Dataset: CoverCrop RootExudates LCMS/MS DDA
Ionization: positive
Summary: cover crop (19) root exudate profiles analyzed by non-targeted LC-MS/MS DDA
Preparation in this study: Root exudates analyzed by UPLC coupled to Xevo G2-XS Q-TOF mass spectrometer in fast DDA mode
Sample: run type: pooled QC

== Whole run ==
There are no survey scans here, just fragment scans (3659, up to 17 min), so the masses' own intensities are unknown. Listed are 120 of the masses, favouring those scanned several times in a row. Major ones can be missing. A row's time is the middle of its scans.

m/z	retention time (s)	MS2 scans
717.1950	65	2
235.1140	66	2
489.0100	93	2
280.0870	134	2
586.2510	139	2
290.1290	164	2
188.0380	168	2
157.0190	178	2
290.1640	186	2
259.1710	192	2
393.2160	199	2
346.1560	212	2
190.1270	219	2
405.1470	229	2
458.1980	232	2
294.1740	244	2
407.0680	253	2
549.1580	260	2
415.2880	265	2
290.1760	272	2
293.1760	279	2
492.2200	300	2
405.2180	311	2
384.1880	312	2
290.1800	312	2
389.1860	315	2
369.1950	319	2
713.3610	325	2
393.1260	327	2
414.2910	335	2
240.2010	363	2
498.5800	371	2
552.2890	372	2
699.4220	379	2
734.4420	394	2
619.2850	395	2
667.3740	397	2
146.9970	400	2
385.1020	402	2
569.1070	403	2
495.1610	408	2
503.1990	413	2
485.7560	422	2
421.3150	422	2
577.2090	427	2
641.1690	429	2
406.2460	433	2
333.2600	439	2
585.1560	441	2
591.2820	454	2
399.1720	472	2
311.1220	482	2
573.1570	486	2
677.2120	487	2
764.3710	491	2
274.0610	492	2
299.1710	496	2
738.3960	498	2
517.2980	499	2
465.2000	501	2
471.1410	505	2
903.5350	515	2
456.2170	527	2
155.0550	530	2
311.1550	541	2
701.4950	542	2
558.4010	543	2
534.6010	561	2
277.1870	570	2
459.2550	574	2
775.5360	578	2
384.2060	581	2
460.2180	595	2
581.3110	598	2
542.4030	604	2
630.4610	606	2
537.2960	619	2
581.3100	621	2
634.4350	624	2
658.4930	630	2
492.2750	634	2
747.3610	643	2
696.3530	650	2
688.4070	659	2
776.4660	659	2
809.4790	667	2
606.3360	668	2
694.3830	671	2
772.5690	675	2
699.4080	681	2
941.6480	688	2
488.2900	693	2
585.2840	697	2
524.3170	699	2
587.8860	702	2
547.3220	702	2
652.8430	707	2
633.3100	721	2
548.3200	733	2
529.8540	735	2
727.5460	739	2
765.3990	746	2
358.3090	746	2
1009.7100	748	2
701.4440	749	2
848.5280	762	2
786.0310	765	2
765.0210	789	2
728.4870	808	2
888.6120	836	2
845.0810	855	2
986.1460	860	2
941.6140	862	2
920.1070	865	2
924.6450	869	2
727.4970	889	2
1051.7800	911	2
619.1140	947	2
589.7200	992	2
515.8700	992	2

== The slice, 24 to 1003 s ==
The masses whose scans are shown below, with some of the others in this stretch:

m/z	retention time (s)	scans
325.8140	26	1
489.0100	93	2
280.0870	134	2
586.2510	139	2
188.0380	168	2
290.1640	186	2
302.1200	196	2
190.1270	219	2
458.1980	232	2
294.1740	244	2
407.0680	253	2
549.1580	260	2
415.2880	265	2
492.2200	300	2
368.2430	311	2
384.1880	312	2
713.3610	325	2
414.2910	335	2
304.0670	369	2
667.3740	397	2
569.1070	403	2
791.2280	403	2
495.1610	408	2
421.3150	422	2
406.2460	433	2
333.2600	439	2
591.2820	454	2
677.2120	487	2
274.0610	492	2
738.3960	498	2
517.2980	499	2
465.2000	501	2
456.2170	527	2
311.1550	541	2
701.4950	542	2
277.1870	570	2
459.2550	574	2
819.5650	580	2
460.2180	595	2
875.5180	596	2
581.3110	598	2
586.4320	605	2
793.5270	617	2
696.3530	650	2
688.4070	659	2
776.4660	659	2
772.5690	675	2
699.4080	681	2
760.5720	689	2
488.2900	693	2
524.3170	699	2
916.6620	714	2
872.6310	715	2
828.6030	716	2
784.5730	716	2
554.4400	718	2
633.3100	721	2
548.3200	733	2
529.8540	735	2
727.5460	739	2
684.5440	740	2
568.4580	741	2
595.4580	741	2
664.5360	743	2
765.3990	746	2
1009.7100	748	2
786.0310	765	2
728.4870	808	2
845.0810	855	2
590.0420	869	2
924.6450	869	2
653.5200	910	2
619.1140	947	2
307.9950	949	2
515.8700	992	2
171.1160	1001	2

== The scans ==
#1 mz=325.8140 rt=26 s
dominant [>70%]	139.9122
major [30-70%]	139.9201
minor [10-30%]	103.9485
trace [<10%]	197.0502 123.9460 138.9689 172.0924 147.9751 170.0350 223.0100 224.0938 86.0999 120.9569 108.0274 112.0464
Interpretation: Reads as inorganic or metal-containing ion. (p = 0.65)

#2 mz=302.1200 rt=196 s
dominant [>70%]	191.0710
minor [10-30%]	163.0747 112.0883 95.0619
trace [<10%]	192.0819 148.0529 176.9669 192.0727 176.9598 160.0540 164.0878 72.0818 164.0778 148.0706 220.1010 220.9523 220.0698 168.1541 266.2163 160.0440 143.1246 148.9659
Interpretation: Tentative composition C17H17FNO3+. (p = 0.74)

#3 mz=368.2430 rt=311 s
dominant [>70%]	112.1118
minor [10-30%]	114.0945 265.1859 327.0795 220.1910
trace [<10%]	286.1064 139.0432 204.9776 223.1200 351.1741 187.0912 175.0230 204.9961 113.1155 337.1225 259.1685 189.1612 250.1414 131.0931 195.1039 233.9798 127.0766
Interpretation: Tentative composition C20H34NO5+. (p = 0.59)

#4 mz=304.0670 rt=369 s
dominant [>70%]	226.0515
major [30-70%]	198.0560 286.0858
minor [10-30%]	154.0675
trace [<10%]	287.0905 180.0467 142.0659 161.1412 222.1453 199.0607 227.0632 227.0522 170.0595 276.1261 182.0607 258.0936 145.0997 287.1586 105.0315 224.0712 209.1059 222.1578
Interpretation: Reads as metal adduct ion. (p = 0.51)

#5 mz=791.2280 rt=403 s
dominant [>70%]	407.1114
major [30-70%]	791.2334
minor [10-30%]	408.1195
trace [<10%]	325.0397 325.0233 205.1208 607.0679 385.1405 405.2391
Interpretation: Tentative composition C42H40NaO14+. (p = 0.57)

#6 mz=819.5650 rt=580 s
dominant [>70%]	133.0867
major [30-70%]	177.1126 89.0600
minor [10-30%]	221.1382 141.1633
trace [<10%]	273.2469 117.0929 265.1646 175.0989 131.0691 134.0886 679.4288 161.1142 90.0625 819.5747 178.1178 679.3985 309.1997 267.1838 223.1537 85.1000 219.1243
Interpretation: [M+H]+ of C40H82O16; a weak lead is CCCCCCCCCCOCCOCCOCCOCCOCCOCCOCCOCCOCCOCCOCCOCCOCCOCCOCCO or something close to it. (p = 0.51)

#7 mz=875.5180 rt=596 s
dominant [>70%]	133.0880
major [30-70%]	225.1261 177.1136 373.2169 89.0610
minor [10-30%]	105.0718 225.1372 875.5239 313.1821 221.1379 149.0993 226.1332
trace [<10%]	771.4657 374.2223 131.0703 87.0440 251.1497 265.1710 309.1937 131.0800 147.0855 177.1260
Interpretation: C48H75O14+; most likely C48H74O14 as [M+H]+. No structure assigned. (p = 0.74).
Candidates for C48H74O14 [M+H]+, with the chance of each:
18% CC(c1ccccc1)c1ccc(OCCOCCOCCOCCOCCOCCOCCOCCOCCOCCOCCOCCOCCO)c(C(C)c2ccccc2)c1
82% other

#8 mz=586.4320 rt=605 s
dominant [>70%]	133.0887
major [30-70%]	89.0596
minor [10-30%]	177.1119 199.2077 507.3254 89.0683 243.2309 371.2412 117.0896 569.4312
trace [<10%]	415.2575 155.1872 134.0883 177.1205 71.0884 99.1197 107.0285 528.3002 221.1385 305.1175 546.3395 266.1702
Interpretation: Tentative composition C32H60NO8+. This spectrum alone may not be enough to confirm it. (p = 0.60)

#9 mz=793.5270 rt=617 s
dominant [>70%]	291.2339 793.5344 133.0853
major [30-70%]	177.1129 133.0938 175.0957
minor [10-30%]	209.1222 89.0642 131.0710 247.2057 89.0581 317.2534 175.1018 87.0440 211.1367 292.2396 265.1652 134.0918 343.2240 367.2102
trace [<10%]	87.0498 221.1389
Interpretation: Tentative composition C41H77O14+. (p = 0.57).
Candidates for C41H76O14 [M+H]+, with the chance of each:
38% CCCCCCCCCc1ccc(OCCOCCOCCOCCOCCOCCOCCOCCOCCOCCOCCOCCOCCO)cc1
62% other

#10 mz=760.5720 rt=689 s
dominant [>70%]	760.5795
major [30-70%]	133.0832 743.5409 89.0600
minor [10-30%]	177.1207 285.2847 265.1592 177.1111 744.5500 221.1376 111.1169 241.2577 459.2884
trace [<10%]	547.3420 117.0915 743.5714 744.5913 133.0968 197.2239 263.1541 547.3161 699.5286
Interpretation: Tentative composition C38H82NO13+.

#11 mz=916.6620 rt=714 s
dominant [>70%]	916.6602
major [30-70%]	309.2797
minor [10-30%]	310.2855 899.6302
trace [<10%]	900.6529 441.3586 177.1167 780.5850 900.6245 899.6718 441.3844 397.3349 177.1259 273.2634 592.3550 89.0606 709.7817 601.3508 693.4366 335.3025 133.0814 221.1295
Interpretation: Tentative composition C50H95NO11P+. (p = 0.54)

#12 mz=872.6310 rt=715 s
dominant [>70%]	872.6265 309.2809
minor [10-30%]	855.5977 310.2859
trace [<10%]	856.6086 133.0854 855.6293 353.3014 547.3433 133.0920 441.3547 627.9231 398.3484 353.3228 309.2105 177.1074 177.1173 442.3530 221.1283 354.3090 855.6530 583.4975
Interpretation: Tentative composition C44H90NO15+. (p = 0.50).
Candidates for C44H86O15 [M+NH4]+, with the chance of each:
22% CCCCCCCCC=CCCCCCCCC(=O)OCCOCCOCCOCCOCCOCCOCCOCCOCCOCCOCCOCCOCCO (in silico)
78% other

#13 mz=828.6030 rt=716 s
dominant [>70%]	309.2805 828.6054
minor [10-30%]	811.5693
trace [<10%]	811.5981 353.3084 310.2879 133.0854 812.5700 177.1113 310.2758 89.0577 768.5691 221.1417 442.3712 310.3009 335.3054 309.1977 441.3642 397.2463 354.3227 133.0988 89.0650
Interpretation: [M+NH4]+ of C42H82O14; a weak lead is CCCCCCCCC=CCCCCCCCC(=O)OCCOCCOCCOCCOCCOCCOCCOCCOCCOCCOCCOCCO or something close to it. (p = 0.55)

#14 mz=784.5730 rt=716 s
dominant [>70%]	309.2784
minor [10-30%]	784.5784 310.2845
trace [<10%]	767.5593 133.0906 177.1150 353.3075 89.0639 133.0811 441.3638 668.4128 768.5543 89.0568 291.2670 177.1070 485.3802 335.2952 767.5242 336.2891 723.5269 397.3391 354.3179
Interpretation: C40H82NO13+; most likely C40H78O13 as [M+NH4]+. No structure assigned. (p = 0.79).
Candidates for C40H78O13 [M+NH4]+, with the chance of each:
20% CCCCCCCCC=CCCCCCCCC(=O)OCCOCCOCCOCCOCCOCCOCCOCCOCCOCCOCCO (in silico)
80% other

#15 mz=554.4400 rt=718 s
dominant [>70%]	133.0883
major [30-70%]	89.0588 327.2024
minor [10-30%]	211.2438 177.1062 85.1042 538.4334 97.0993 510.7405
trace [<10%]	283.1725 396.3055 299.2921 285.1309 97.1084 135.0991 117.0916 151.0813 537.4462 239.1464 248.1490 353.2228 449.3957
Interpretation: Tentative composition C32H60NO6+. This scan alone may not settle the call. (p = 0.74)

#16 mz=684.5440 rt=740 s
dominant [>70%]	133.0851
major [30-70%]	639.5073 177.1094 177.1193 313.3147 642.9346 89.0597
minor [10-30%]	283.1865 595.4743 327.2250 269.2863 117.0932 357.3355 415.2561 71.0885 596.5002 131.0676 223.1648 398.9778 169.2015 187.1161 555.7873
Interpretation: Tentative composition C39H74NO8+.

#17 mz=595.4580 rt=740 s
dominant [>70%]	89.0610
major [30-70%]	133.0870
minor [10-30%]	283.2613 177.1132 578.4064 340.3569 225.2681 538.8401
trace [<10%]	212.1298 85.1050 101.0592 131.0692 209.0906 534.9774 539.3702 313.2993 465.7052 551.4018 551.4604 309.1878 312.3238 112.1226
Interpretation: Tentative composition C35H63O7+. (p = 0.57)

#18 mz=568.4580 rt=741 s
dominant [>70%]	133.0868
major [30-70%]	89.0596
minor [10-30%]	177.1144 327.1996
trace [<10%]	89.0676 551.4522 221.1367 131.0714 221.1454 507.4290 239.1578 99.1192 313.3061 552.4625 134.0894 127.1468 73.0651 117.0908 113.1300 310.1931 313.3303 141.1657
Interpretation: Tentative composition C33H62NO6+. This spectrum alone may not be enough to confirm it. (p = 0.63)

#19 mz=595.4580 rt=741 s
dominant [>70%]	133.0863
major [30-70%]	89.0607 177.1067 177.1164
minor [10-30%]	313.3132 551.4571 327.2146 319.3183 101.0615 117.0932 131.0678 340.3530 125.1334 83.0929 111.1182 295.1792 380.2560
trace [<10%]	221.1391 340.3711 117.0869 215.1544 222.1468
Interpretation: Tentative composition C35H63O7+. (p = 0.53)

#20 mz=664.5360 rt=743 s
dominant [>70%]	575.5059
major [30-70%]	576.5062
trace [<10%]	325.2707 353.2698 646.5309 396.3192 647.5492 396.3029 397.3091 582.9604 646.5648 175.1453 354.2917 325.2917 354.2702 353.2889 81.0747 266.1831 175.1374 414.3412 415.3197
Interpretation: Reads as inorganic or metal-containing ion. (p = 0.80)

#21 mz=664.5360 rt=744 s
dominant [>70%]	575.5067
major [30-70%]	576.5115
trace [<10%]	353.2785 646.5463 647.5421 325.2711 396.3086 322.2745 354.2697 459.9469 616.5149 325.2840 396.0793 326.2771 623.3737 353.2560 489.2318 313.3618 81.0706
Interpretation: Reads as inorganic or metal-containing ion. (p = 0.80)

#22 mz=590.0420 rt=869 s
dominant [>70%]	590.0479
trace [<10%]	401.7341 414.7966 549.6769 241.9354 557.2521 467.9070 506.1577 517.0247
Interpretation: Reads as inorganic or metal-containing ion. (p = 0.65)

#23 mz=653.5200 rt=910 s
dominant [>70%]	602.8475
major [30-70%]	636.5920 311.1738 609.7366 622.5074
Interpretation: Reads as inorganic or metal-containing ion. (p = 0.65)

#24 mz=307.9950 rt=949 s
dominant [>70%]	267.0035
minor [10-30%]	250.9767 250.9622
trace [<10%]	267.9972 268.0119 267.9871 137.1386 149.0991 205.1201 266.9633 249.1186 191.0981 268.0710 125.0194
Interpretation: Reads as siloxane background ion. (p = 0.95)

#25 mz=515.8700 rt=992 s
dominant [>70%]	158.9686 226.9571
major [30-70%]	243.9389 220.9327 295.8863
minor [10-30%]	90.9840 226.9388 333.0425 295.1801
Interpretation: Reads as inorganic or metal-containing ion. (p = 0.65)

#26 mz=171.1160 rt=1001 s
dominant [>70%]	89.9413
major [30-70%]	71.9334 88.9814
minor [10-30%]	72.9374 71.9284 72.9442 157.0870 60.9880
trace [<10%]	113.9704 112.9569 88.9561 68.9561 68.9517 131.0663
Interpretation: Reads as inorganic or metal-containing ion. (p = 0.80)

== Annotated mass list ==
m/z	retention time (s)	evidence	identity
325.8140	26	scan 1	probably an inorganic or metal-containing ion
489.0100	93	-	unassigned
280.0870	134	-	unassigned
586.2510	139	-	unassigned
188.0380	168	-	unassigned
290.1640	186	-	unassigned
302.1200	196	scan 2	tentatively C17H17FNO3+
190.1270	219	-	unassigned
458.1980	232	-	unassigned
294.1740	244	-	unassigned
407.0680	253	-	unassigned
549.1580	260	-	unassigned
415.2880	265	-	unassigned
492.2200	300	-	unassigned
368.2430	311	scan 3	tentatively C20H34NO5+
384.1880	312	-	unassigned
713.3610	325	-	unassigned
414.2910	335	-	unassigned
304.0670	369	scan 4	probably a metal adduct ion
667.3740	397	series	likely an ethoxylated polymer, in a series with steps of C2H4O
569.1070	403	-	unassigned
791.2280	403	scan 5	tentatively C42H40NaO14+
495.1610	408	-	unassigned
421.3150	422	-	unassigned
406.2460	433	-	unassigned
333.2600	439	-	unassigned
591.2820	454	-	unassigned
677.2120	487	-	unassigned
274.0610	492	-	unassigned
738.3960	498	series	likely an ethoxylated polymer, in a series with steps of C2H4O
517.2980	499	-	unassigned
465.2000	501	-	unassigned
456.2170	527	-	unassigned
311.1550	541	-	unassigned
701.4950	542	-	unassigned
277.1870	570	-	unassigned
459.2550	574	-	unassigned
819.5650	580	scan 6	tentatively CCCCCCCCCCOCCOCCOCCOCCOCCOCCOCCOCCOCCOCCOCCOCCOCCOCCOCCO or an isomer, C40H82O16 [M+H]+, usually a lab contaminant
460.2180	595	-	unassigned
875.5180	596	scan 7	probably C48H74O14 [M+H]+, in a PEG-type series, so probably a contaminant
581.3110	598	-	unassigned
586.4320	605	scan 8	tentatively C32H60NO8+
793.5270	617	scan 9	tentatively C41H77O14+
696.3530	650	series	likely an ethoxylated polymer, in a series with steps of C2H4O
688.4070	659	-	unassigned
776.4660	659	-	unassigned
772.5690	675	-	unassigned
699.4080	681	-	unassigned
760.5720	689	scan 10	tentatively C38H82NO13+
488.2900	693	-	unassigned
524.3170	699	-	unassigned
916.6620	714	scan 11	tentatively C50H95NO11P+
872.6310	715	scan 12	tentatively C44H90NO15+
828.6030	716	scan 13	tentatively CCCCCCCCC=CCCCCCCCC(=O)OCCOCCOCCOCCOCCOCCOCCOCCOCCOCCOCCOCCO or an isomer, C42H82O14 [M+NH4]+, usually a lab contaminant
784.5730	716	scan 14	probably C40H78O13 [M+NH4]+
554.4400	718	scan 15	tentatively C32H60NO6+
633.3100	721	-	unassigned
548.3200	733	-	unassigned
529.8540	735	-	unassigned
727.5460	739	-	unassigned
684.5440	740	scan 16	tentatively C39H74NO8+
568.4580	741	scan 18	tentatively C33H62NO6+
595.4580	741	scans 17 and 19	tentatively C35H63O7+
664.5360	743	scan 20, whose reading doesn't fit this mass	unassigned
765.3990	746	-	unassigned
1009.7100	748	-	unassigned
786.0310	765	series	likely an ethoxylated polymer, in a series with steps of C2H4O
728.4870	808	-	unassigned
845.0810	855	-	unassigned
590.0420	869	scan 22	probably an inorganic or metal-containing ion
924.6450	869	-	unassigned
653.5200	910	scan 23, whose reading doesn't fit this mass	unassigned
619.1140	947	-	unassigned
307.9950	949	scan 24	probably a siloxane background ion
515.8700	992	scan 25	probably an inorganic or metal-containing ion
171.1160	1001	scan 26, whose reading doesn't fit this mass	unassigned